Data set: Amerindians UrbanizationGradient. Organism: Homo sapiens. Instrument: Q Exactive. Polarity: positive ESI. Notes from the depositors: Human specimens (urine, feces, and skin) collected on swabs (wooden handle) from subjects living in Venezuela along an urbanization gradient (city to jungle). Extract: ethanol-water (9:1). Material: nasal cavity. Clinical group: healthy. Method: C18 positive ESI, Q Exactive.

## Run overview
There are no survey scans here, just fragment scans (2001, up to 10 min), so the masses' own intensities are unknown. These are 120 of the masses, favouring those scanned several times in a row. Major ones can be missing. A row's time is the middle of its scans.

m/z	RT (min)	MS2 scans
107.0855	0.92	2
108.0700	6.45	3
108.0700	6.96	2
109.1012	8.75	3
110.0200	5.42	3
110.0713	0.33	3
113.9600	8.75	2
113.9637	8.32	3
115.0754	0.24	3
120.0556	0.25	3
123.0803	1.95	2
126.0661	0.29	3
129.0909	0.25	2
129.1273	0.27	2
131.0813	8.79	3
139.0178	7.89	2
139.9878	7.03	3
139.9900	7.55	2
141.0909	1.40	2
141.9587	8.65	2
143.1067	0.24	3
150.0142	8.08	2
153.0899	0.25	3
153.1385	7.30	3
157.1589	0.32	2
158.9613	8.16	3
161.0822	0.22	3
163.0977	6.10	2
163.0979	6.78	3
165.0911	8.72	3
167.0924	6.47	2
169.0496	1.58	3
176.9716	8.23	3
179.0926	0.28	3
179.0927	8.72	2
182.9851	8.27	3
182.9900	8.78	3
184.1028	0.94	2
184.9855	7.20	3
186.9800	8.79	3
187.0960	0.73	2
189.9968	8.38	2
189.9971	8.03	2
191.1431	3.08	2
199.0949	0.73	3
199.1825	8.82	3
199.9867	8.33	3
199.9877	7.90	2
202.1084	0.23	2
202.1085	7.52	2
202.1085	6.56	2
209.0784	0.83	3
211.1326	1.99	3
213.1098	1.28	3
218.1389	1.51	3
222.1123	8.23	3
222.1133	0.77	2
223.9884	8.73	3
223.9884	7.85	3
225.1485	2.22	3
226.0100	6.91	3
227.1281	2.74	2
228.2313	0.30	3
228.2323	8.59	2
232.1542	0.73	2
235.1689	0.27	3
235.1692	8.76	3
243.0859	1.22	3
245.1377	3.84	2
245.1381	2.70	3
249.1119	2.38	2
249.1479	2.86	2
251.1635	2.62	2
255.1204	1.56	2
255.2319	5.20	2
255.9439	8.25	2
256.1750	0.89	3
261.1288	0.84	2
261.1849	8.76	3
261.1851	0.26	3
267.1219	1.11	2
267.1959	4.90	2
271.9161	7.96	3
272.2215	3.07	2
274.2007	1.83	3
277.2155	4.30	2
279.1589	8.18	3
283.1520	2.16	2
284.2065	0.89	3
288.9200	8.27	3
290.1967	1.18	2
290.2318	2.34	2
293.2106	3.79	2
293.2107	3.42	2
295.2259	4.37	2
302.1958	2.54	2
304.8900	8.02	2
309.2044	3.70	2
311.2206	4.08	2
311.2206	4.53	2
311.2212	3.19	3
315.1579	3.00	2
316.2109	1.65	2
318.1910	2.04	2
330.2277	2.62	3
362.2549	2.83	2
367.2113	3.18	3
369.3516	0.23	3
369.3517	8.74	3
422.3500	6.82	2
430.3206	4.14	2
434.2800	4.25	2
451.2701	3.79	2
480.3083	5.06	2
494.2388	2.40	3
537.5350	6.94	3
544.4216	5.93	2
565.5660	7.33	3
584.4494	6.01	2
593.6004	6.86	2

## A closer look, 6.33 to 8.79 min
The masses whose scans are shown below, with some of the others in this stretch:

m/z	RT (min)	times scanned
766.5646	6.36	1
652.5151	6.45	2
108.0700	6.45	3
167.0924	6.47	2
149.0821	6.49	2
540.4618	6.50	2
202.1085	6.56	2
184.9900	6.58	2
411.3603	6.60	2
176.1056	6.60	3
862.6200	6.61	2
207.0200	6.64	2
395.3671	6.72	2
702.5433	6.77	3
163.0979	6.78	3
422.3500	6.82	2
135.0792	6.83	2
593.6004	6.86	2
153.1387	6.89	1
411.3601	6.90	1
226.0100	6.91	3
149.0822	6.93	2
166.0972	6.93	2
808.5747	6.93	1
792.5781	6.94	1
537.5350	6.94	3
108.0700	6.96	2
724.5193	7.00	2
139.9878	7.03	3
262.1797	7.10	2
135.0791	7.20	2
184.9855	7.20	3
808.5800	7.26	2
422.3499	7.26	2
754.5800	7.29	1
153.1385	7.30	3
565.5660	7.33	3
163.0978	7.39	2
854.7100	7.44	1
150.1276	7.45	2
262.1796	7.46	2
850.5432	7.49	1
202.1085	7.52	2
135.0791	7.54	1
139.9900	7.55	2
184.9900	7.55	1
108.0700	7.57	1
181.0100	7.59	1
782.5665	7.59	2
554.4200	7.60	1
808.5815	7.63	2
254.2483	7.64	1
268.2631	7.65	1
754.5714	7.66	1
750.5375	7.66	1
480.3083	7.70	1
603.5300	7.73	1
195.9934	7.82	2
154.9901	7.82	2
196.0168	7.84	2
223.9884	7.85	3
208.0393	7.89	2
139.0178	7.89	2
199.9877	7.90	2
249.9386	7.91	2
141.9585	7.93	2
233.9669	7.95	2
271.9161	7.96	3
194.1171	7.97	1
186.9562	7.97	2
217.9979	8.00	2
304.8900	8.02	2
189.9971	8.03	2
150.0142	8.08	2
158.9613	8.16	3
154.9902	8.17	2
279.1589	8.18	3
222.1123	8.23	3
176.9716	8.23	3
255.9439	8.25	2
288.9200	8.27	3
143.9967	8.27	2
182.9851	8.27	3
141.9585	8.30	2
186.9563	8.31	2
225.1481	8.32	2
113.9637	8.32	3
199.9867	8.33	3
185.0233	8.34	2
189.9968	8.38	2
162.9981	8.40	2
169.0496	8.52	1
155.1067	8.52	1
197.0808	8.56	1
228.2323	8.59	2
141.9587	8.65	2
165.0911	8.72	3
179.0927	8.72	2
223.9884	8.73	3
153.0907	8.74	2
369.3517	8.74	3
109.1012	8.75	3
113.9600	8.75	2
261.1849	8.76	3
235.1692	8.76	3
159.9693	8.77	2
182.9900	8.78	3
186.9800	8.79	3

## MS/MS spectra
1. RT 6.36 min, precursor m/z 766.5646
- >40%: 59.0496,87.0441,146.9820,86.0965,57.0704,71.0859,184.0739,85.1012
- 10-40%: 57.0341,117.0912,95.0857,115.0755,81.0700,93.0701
Low-mass fragments fit 117.0912 C6H13O2+, 115.0755 C6H11O2+, 95.0857 C7H11+, 93.0701 C7H9+, 87.0441 C4H7O2+, 86.0965 C5H12N+, 85.1012 C6H13+, 81.0700 C6H9+, 71.0859 C5H11+, 59.0496 C3H7O+, 57.0704 C4H9+, 57.0341 C3H5O+. No formula scored well. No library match.

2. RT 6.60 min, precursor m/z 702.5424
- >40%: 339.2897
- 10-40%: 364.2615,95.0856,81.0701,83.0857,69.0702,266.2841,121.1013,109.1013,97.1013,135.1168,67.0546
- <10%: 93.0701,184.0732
[M+H]+ of PE O-34:2, C39H76NO7P.
Fragment ions: 364.2615 C18H39NO4P+ | 339.2897 C21H39O3+ | 266.2841 C18H36N+ | 184.0732 C5H15NO4P+ | 135.1168 C10H15+ | 109.1013 C8H13+ | 97.1013 C7H13+ | 95.0856 C7H11+ | 93.0701 C7H9+ | 83.0857 C6H11+ | 81.0701 C6H9+ | 69.0702 C5H9+ | 67.0546 C5H7+

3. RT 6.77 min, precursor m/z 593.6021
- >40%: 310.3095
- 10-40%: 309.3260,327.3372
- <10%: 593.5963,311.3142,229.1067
Likely CCCCCCCCCCCCCCCCCC(=O)NCCNC(=O)CCCCCCCCCCCCCCCCC or a close isomer (C38H76N2O2, [M+H]+). Likely class: Fatty Acyls.
Fragment ions: 593.5963 precursor | 327.3372 C20H43N2O+ | 310.3095 C20H40NO+ | 309.3260 C20H41N2+

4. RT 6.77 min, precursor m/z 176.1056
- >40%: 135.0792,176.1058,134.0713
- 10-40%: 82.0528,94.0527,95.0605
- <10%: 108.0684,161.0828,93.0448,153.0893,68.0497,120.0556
Low-mass fragments fit 134.0713 C7H8N3+, 68.0497 C4H6N+. No formula scored well. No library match.

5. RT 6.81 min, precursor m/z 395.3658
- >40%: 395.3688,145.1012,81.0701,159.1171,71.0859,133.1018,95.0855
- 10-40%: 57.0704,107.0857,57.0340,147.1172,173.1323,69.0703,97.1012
C29H47+; most likely C29H50O2 as [M+H-2H2O]+. No structure assigned. Likely class: Steroids and steroid derivatives.
Fragment ions: 395.3688 precursor | 173.1323 C13H17+ | 159.1171 C12H15+ | 147.1172 C11H15+ | 145.1012 C11H13+ | 107.0857 C8H11+ | 97.1012 C7H13+ | 95.0855 C7H11+ | 81.0701 C6H9+ | 71.0859 C5H11+ | 69.0703 C5H9+ | 57.0704 C4H9+

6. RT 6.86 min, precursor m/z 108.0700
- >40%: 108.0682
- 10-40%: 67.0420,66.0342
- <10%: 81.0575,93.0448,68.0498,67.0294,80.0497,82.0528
Low-mass fragments fit 93.0448 C5H5N2+, 80.0497 C5H6N+, 68.0498 C4H6N+, 67.0294 C3H3N2+, 66.0342 C4H4N+. No formula scored well. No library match.

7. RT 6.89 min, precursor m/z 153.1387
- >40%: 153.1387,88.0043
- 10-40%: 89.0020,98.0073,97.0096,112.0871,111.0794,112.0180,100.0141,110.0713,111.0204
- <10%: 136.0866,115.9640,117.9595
Ion formula C9H17N2+; adduct and structure open. Another ion of the same compound would help confirm this. Some main peaks are unassigned, so the spectrum may be mixed.

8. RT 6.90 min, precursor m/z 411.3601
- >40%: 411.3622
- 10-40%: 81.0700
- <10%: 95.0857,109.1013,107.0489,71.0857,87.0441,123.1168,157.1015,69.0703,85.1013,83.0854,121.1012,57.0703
C29H47O+; most likely C29H46O as [M+H]+. No structure assigned. Likely class: Steroids and steroid derivatives.
Possible structures (probability): Stigmasta-3,5-dien-7-one, CCC(CCC(C)C1CCC2C3C(=O)C=C4C=CCCC4(C)C3CCC12C)C(C)C as [M+H]+ 32% | CCC(CCC(C)C1CCC2C3C(=O)C=C4CC(O)CCC4(C)C3CCC12C)C(C)C as [M+H-H2O]+ 6% | Stigmasta-4,6-dien-3-one, CCC(CCC(C)C1CCC2C3C=CC4=CC(=O)CCC4(C)C3CCC12C)C(C)C as [M+H]+ 4% | none of these 58%
Fragment ions: 411.3622 precursor | 157.1015 C12H13+ | 123.1168 C9H15+ | 109.1013 C8H13+ | 107.0489 C7H7O+ | 95.0857 C7H11+ | 85.1013 C6H13+ | 83.0854 C6H11+ | 81.0700 C6H9+ | 71.0857 C5H11+ | 69.0703 C5H9+ | 57.0703 C4H9+

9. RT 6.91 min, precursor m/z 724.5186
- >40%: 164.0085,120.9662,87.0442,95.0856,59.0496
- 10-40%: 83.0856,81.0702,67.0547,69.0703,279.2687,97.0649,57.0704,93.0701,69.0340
Low-mass fragments fit 95.0856 C7H11+, 93.0701 C7H9+, 87.0442 C4H7O2+, 83.0856 C6H11+, 81.0702 C6H9+, 69.0703 C5H9+, 69.0340 C4H5O+, 67.0547 C5H7+, 59.0496 C3H7O+, 57.0704 C4H9+. No formula scored well. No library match.

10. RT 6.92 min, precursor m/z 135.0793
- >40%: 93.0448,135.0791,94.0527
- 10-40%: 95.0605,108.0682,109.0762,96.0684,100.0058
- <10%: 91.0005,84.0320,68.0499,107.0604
Neutral losses: HCN to 108.0682. Low-mass fragments fit 107.0604 C6H7N2+, 95.0605 C5H7N2+, 93.0448 C5H5N2+, 68.0499 C4H6N+. No formula scored well. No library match.

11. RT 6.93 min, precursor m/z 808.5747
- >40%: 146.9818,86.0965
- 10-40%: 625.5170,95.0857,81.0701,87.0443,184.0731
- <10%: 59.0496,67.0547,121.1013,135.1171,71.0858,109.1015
Low-mass fragments fit 135.1171 C10H15+, 95.0857 C7H11+, 87.0443 C4H7O2+, 86.0965 C5H12N+, 81.0701 C6H9+, 67.0547 C5H7+, 59.0496 C3H7O+. No formula scored well. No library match.

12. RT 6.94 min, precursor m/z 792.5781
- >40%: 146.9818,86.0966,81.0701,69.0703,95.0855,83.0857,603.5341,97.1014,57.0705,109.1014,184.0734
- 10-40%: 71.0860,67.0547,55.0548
Low-mass fragments fit 109.1014 C8H13+, 97.1014 C7H13+, 95.0855 C7H11+, 86.0966 C5H12N+, 83.0857 C6H11+, 81.0701 C6H9+, 71.0860 C5H11+, 69.0703 C5H9+, 67.0547 C5H7+, 57.0705 C4H9+, 55.0548 C4H7+. No formula scored well. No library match.

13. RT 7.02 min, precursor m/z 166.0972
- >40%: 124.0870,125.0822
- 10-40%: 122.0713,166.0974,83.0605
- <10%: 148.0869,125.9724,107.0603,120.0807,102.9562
C8H12N3O+; most likely C8H11N3O as [M+H]+. No structure assigned.
Possible structures for C8H11N3O [M+H]+ (probability): N-[(2-methylpyrimidin-4-yl)methyl]acetamide, CC(=O)NCc1ccnc(C)n1 5% | CC(=O)Cc1cnc(C)nc1N (in silico) 5% | Cc1ncc(CCC=O)c(N)n1 (in silico) 3% | none of these 87%
Fragment ions: 166.0974 precursor | 148.0869 C8H10N3+ loss of H2O | 124.0870 C6H10N3+ loss of C2H2O | 122.0713 C6H8N3+ loss of C2H4O | 107.0603 C6H7N2+ loss of C2H5NO | 83.0605 C4H7N2+ loss of C4H5NO

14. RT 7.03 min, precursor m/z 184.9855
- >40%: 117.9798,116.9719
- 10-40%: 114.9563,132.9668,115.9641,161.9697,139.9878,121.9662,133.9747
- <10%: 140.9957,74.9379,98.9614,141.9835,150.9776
Likely inorganic or metal-containing ion.

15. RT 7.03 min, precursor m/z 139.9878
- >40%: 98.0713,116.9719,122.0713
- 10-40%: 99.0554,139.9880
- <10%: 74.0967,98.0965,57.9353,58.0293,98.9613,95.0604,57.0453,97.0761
Likely inorganic or metal-containing ion. This scan alone may not settle the call.

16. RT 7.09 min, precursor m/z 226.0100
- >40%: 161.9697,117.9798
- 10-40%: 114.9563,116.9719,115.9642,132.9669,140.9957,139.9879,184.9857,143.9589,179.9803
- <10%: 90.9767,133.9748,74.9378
Likely inorganic or metal-containing ion.

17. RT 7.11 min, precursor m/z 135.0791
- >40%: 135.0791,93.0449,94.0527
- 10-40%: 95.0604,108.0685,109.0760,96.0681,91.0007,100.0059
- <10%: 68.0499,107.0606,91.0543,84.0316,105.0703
Neutral losses: HCN to 108.0685. Low-mass fragments fit 107.0606 C6H7N2+, 95.0604 C5H7N2+, 93.0449 C5H5N2+, 91.0543 C7H7+, 68.0499 C4H6N+. No formula scored well. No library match.

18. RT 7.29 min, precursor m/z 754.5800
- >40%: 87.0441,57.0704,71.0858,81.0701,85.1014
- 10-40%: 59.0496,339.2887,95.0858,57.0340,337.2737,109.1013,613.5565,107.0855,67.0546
Tentative composition C43H81NO7P+. Likely class: Glycerophospholipids.
Fragment ions: 613.5565 C41H73O3+ | 339.2887 C21H39O3+ | 337.2737 C21H37O3+ | 109.1013 C8H13+ | 107.0855 C8H11+ | 95.0858 C7H11+ | 87.0441 C4H7O2+ | 85.1014 C6H13+ | 81.0701 C6H9+ | 71.0858 C5H11+ | 67.0546 C5H7+ | 59.0496 C3H7O+ | 57.0704 C4H9+ | 57.0340 C3H5O+

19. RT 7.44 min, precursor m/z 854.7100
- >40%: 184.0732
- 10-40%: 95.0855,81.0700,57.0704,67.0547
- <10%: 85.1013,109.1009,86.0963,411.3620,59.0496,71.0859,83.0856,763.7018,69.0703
Low-mass fragments fit 109.1009 C8H13+, 95.0855 C7H11+, 86.0963 C5H12N+, 85.1013 C6H13+, 83.0856 C6H11+, 81.0700 C6H9+, 71.0859 C5H11+, 69.0703 C5H9+, 67.0547 C5H7+, 59.0496 C3H7O+, 57.0704 C4H9+. No formula scored well. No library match.

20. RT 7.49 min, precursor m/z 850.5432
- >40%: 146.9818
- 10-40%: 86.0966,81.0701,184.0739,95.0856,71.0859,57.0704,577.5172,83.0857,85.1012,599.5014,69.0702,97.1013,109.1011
Low-mass fragments fit 109.1011 C8H13+, 97.1013 C7H13+, 95.0856 C7H11+, 86.0966 C5H12N+, 85.1012 C6H13+, 83.0857 C6H11+, 81.0701 C6H9+, 71.0859 C5H11+, 69.0702 C5H9+, 57.0704 C4H9+. No formula scored well. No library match.

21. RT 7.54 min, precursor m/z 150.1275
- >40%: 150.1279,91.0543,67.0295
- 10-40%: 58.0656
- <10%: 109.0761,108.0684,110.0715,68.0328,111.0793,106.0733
Ion formula C10H16N+; adduct and structure open. Likely class: Benzene and substituted derivatives.
Fragment ions: 150.1279 precursor | 91.0543 C7H7+ loss of C3H9N | 58.0656 C3H8N+ loss of C7H8

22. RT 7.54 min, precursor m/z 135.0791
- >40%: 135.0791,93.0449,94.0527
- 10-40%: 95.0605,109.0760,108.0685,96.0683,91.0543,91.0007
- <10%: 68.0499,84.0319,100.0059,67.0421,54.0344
Neutral losses: HCN to 108.0685. Low-mass fragments fit 95.0605 C5H7N2+, 93.0449 C5H5N2+, 91.0543 C7H7+, 68.0499 C4H6N+. No formula scored well. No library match.

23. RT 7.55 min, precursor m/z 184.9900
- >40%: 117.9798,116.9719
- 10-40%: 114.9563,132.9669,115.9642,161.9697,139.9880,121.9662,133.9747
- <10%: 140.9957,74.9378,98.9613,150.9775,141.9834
Likely inorganic or metal-containing ion.

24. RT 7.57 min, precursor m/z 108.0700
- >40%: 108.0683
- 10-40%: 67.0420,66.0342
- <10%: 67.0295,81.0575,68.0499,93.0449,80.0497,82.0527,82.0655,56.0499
Low-mass fragments fit 93.0449 C5H5N2+, 80.0497 C5H6N+, 68.0499 C4H6N+, 67.0295 C3H3N2+, 66.0342 C4H4N+. No formula scored well. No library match.

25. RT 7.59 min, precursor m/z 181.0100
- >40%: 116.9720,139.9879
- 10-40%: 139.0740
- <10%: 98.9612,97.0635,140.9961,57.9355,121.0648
Likely inorganic or metal-containing ion. This scan alone may not settle the call.

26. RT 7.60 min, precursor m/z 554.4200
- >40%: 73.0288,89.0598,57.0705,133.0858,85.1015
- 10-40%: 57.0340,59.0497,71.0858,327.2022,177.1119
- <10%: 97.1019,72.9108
Low-mass fragments fit 97.1019 C7H13+, 89.0598 C4H9O2+, 85.1015 C6H13+, 73.0288 C3H5O2+, 71.0858 C5H11+, 59.0497 C3H7O+, 57.0705 C4H9+, 57.0340 C3H5O+. No formula scored well. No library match.

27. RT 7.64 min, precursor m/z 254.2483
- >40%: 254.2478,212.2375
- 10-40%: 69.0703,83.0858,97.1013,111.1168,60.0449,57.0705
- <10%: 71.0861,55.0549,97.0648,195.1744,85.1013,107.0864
C16H32NO+; most likely C16H31NO as [M+H]+. No structure assigned.
Fragment ions: 254.2478 precursor | 212.2375 C14H30N+ loss of C2H2O | 195.1744 C13H23O+ loss of C3H9N | 111.1168 C8H15+ | 107.0864 C8H11+ | 97.1013 C7H13+ | 97.0648 C6H9O+ | 85.1013 C6H13+ | 83.0858 C6H11+ | 71.0861 C5H11+ | 69.0703 C5H9+ | 60.0449 C2H6NO+ | 57.0705 C4H9+ | 55.0549 C4H7+

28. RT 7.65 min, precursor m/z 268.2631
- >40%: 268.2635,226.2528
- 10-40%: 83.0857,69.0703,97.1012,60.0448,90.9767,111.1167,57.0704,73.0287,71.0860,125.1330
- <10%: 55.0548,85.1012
Tentative composition C17H34NO+.
Fragment ions: 268.2635 precursor | 226.2528 C15H32N+ loss of C2H2O | 125.1330 C9H17+ | 111.1167 C8H15+ | 97.1012 C7H13+ | 85.1012 C6H13+ | 83.0857 C6H11+ | 71.0860 C5H11+ | 69.0703 C5H9+ | 60.0448 C2H6NO+ | 57.0704 C4H9+ | 55.0548 C4H7+

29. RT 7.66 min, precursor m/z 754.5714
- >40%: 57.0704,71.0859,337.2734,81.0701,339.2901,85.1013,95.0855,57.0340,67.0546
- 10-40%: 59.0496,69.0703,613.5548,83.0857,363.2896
C43H81NO7P+; most likely C43H80NO7P as [M+H]+. No structure assigned. This scan alone may not settle the call.
Fragment ions: 613.5548 C41H73O3+ | 363.2896 C23H39O3+ | 339.2901 C21H39O3+ | 337.2734 C21H37O3+ | 95.0855 C7H11+ | 85.1013 C6H13+ | 83.0857 C6H11+ | 81.0701 C6H9+ | 71.0859 C5H11+ | 69.0703 C5H9+ | 67.0546 C5H7+ | 59.0496 C3H7O+ | 57.0704 C4H9+ | 57.0340 C3H5O+

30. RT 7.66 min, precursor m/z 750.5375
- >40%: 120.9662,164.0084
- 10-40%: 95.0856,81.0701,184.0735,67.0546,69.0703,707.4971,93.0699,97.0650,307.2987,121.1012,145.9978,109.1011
Ion formula C41H78NNaO7P+; adduct and structure open. Likely class: Glycerophospholipids.
Fragment ions: 707.4971 C39H73NaO7P+ loss of C2H5N | 164.0084 C2H8NNaO4P+ | 145.9978 C2H6NNaO3P+ | 109.1011 C8H13+ | 97.0650 C6H9O+ | 95.0856 C7H11+ | 93.0699 C7H9+ | 81.0701 C6H9+ | 69.0703 C5H9+ | 67.0546 C5H7+

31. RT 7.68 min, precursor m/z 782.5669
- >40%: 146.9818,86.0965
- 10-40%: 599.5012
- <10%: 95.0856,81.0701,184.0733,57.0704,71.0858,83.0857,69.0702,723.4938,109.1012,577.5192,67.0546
[M+Na]+ of PC 34:1, C42H82NO8P.
Fragment ions: 723.4938 C39H73NaO8P+ loss of C3H9N | 146.9818 C2H5NaO4P+ | 109.1012 C8H13+ | 95.0856 C7H11+ | 86.0965 C5H12N+ | 83.0857 C6H11+ | 81.0701 C6H9+ | 71.0858 C5H11+ | 69.0702 C5H9+ | 67.0546 C5H7+ | 57.0704 C4H9+

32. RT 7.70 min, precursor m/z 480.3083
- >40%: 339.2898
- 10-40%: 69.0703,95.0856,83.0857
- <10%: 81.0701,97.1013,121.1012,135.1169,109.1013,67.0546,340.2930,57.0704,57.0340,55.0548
LPE 18:1, C23H46NO7P, [M+H]+; lysophosphatidylethanolamine by its class-specific fragments. Double-bond position and branching are not determined.
Fragment ions: 339.2898 C21H39O3+ | 135.1169 C10H15+ | 109.1013 C8H13+ | 97.1013 C7H13+ | 95.0856 C7H11+ | 83.0857 C6H11+ | 81.0701 C6H9+ | 69.0703 C5H9+ | 67.0546 C5H7+ | 57.0704 C4H9+ | 57.0340 C3H5O+ | 55.0548 C4H7+

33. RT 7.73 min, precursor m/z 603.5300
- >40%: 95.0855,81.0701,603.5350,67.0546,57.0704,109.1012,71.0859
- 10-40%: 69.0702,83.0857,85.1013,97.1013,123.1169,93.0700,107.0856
C39H71O4+; most likely C39H72O5 as [M+H-H2O]+. No structure assigned. Likely class: Glycerolipids.
Fragment ions: 603.5350 precursor | 123.1169 C9H15+ | 109.1012 C8H13+ | 107.0856 C8H11+ | 97.1013 C7H13+ | 95.0855 C7H11+ | 93.0700 C7H9+ | 85.1013 C6H13+ | 83.0857 C6H11+ | 81.0701 C6H9+ | 71.0859 C5H11+ | 69.0702 C5H9+ | 67.0546 C5H7+ | 57.0704 C4H9+

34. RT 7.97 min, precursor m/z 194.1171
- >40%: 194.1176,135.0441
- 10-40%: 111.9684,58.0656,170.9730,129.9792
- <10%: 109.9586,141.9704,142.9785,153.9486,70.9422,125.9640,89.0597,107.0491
Ion formula C11H16NO2+; adduct and structure open.
Possible structures (probability): 4-[2-(methylamino)propyl]benzoic acid, CNC(C)Cc1ccc(C(=O)O)cc1 as [M+H]+ 6% | 3,4-Methylenedioxy-N-methylamphetamine (MDMA), CNC(C)Cc1ccc2c(c1)OCO2 as [M+H]+ 6% | (4-carboxyphenyl)methyl-trimethylazanium, C[N+](C)(C)Cc1ccc(C(=O)O)cc1 as [M]+ 5% | none of these 83%
Fragment ions: 194.1176 precursor | 135.0441 C8H7O2+ loss of C3H9N | 107.0491 C7H7O+ loss of C4H9NO | 58.0656 C3H8N+

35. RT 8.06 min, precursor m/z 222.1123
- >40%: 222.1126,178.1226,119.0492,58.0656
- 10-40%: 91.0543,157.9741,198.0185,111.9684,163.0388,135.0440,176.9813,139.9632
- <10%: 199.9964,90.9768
Ion formula C12H16NO3+; adduct and structure open.
Possible structures for C12H16NO3 [M]+ (probability): C[N+](C)(C)CC(=O)c1ccc(C(=O)O)cc1 (in silico) 10% | C[N+](C)(C)C(C(=O)O)C(=O)c1ccccc1 (in silico) 10% | none of these 80%
Fragment ions: 222.1126 precursor | 178.1226 C11H16NO+ loss of CO2 | 163.0388 C9H7O3+ loss of C3H9N | 135.0440 C8H7O2+ loss of C4H9NO | 119.0492 C8H7O+ | 91.0543 C7H7+ | 58.0656 C3H8N+

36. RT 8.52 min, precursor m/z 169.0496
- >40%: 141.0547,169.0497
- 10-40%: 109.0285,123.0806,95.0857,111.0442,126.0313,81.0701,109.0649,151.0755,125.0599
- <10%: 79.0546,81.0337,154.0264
C8H9O4+; most likely C8H8O4 as [M+H]+. No structure assigned.
Possible structures for C8H8O4 [M+H]+ (probability): 2,6-Dimethoxyquinone, COC1=CC(=O)C=C(OC)C1=O 18% | 2,5-Dimethoxy-1,4-benzoquinone, COC1=CC(=O)C(OC)=CC1=O 14% | 4,5-dimethoxycyclohexa-3,5-diene-1,2-dione, COC1=CC(=O)C(=O)C=C1OC 5% | 3,5-dimethoxycyclohexa-3,5-diene-1,2-dione, COC1=CC(=O)C(=O)C(OC)=C1 4% | none of these 59%
Fragment ions: 169.0497 precursor | 141.0547 C7H9O3+ loss of CO | 126.0313 C6H6O3+• | 125.0599 C7H9O2+ loss of CO2 | 111.0442 C6H7O2+ loss of C2H2O2 | 109.0285 C6H5O2+ loss of C2H4O2 | 81.0701 C6H9+ loss of C2O4 | 81.0337 C5H5O+ loss of C3H4O3 | 79.0546 C6H7+ loss of C2H2O4

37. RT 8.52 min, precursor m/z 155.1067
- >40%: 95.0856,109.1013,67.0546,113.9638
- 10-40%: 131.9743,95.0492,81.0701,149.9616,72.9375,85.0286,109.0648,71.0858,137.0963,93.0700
Ion formula C9H15O2+; adduct and structure open.
Possible structures (probability): 5-pentyl-3H-furan-2-one, CCCCCC1=CCC(=O)O1 as [M+H]+ 5% | 4-oxononanoic acid, CCCCCC(=O)CCC(=O)O as [M+H-H2O]+ 5% | none of these 90%
Fragment ions: 137.0963 C9H13O+ loss of H2O | 109.1013 C8H13+ loss of CH2O2 | 109.0648 C7H9O+ loss of C2H6O | 95.0856 C7H11+ loss of C2H4O2 | 95.0492 C6H7O+ loss of C3H8O | 93.0700 C7H9+ loss of C2H6O2 | 85.0286 C4H5O2+ loss of C5H10 | 81.0701 C6H9+ loss of C3H6O2 | 71.0858 C5H11+ loss of C4H4O2 | 67.0546 C5H7+ loss of C4H8O2

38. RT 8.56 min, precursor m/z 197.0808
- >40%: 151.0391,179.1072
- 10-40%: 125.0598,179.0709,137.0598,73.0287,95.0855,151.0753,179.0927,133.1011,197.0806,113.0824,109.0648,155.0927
Ion formula C10H13O4+; adduct and structure open.
Possible structures for C10H12O4 [M+H]+ (probability): Cantharidin, CC12C(=O)OC(=O)C1(C)C1CCC2O1 35% | Curvulide B1, CC1OC(=O)C=CC(O)C=CC2OC12 5% | none of these 60%
Fragment ions: 197.0806 precursor | 179.0709 C10H11O3+ loss of H2O | 151.0753 C9H11O2+ loss of CH2O2 | 151.0391 C8H7O3+ loss of C2H6O | 137.0598 C8H9O2+ loss of C2H4O2 | 125.0598 C7H9O2+ loss of C3H4O2 | 109.0648 C7H9O+ loss of C3H4O3 | 95.0855 C7H11+ | 73.0287 C3H5O2+

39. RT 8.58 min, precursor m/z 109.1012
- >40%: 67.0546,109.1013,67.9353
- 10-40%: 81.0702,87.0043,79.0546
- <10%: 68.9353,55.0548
Ion formula C8H13+; adduct and structure open.
Possible structures for C8H12 [M+H]+ (probability): 4-Vinylcyclohexene, C=CC1CC=CCC1 6% | 1,3-Octadiene, C1=CCCCCC=C1 4% | none of these 90%
Fragment ions: 109.1013 precursor | 81.0702 C6H9+ loss of C2H4 | 79.0546 C6H7+ loss of C2H6 | 67.0546 C5H7+ loss of C3H6 | 55.0548 C4H7+ loss of C4H6

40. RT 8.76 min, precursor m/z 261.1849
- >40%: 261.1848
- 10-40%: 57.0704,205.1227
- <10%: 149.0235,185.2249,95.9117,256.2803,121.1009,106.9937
Ion formula C17H25O2+; adduct and structure open.
Fragment ions: 261.1848 precursor | 205.1227 C13H17O2+ loss of C4H8 | 57.0704 C4H9+

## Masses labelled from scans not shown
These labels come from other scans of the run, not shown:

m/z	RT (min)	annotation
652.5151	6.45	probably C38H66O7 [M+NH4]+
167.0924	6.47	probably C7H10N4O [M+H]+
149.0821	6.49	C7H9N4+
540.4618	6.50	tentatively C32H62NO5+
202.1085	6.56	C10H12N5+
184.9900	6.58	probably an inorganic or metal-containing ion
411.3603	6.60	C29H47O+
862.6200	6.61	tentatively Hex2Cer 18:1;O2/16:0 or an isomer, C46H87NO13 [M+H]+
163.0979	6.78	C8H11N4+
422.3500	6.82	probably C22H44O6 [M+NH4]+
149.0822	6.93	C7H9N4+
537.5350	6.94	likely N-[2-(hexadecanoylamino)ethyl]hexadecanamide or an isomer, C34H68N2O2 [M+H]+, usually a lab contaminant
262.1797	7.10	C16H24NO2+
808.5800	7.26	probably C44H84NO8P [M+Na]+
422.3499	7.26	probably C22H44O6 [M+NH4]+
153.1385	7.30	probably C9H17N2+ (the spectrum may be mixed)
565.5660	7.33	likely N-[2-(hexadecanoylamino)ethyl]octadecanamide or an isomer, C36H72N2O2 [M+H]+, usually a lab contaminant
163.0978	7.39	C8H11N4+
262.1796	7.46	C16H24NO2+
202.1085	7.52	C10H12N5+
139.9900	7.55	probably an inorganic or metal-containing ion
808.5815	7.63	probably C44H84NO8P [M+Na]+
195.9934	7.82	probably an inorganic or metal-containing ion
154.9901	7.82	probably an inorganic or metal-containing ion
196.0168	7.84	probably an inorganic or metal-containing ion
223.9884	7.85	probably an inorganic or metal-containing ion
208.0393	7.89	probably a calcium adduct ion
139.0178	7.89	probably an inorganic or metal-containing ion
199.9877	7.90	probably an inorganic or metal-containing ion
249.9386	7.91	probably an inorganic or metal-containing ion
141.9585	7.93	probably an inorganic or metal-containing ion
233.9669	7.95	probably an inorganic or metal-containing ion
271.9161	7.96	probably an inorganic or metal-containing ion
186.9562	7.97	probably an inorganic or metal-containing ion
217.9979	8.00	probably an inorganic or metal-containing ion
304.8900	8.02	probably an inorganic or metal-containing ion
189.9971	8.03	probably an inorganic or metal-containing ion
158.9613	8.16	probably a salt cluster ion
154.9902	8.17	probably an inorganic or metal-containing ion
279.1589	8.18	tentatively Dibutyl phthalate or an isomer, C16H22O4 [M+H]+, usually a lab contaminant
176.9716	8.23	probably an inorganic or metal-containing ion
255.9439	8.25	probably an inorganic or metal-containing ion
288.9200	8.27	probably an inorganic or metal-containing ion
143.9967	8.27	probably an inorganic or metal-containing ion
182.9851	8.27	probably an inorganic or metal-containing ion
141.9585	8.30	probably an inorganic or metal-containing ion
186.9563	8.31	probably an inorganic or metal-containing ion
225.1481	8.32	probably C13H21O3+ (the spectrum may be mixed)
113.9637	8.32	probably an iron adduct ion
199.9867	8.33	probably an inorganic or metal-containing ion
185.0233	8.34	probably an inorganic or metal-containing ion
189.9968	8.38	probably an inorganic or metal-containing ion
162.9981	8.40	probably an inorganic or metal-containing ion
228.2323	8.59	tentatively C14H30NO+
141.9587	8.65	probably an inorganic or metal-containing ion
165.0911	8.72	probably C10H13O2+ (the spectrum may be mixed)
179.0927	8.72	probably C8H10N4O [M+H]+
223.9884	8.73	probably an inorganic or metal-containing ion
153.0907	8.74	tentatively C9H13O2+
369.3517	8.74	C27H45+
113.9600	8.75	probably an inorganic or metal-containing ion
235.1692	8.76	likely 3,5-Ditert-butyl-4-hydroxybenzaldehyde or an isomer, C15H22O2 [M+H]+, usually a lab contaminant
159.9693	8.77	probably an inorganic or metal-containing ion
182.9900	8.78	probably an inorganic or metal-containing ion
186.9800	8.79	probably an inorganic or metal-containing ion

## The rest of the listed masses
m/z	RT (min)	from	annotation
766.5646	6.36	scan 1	unknown
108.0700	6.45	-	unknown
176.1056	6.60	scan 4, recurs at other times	unknown (perhaps background, or a peak's tail)
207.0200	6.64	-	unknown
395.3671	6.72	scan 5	probably C29H50O2 [M+H-2H2O]+
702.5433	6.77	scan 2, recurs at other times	PE O-34:2, C39H76NO7P [M+H]+ (perhaps background, or a peak's tail)
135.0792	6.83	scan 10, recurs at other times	unknown (perhaps background, or a peak's tail)
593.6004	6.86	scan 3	likely CCCCCCCCCCCCCCCCCC(=O)NCCNC(=O)CCCCCCCCCCCCCCCCC or an isomer, C38H76N2O2 [M+H]+, usually a lab contaminant
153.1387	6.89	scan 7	probably C9H17N2+ (the spectrum may be mixed)
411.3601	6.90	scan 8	probably C29H46O [M+H]+
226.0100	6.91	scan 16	probably an inorganic or metal-containing ion
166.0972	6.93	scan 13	probably C8H11N3O [M+H]+
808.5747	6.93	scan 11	unknown
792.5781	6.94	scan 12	unknown
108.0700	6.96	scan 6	unknown
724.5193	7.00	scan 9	unknown
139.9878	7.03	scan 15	probably an inorganic or metal-containing ion
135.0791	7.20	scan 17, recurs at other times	unknown (perhaps background, or a peak's tail)
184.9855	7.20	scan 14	probably an inorganic or metal-containing ion
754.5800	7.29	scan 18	tentatively C43H81NO7P+
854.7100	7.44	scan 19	unknown
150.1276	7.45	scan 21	C10H16N+
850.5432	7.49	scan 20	unknown
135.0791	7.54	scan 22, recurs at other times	unknown (perhaps background, or a peak's tail)
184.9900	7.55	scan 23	probably an inorganic or metal-containing ion
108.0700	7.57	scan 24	unknown
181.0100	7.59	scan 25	probably an inorganic or metal-containing ion
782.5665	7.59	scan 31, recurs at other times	PC 34:1, C42H82NO8P [M+Na]+ (perhaps background, or a peak's tail)
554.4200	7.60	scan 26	unknown
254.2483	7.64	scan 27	probably C16H31NO [M+H]+
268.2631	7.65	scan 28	tentatively C17H34NO+
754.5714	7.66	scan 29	probably C43H80NO7P [M+H]+
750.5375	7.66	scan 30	C41H78NNaO7P+
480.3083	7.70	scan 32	LPE 18:1, C23H46NO7P [M+H]+
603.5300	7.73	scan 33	probably C39H72O5 [M+H-H2O]+
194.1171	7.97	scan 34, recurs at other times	C11H16NO2+ (perhaps background, or a peak's tail)
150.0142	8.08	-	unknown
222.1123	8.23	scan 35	C12H16NO3+
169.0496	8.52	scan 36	probably C8H8O4 [M+H]+
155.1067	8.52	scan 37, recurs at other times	C9H15O2+ (perhaps background, or a peak's tail)
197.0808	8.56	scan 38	C10H13O4+
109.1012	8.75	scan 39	C8H13+
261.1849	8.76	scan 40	C17H25O2+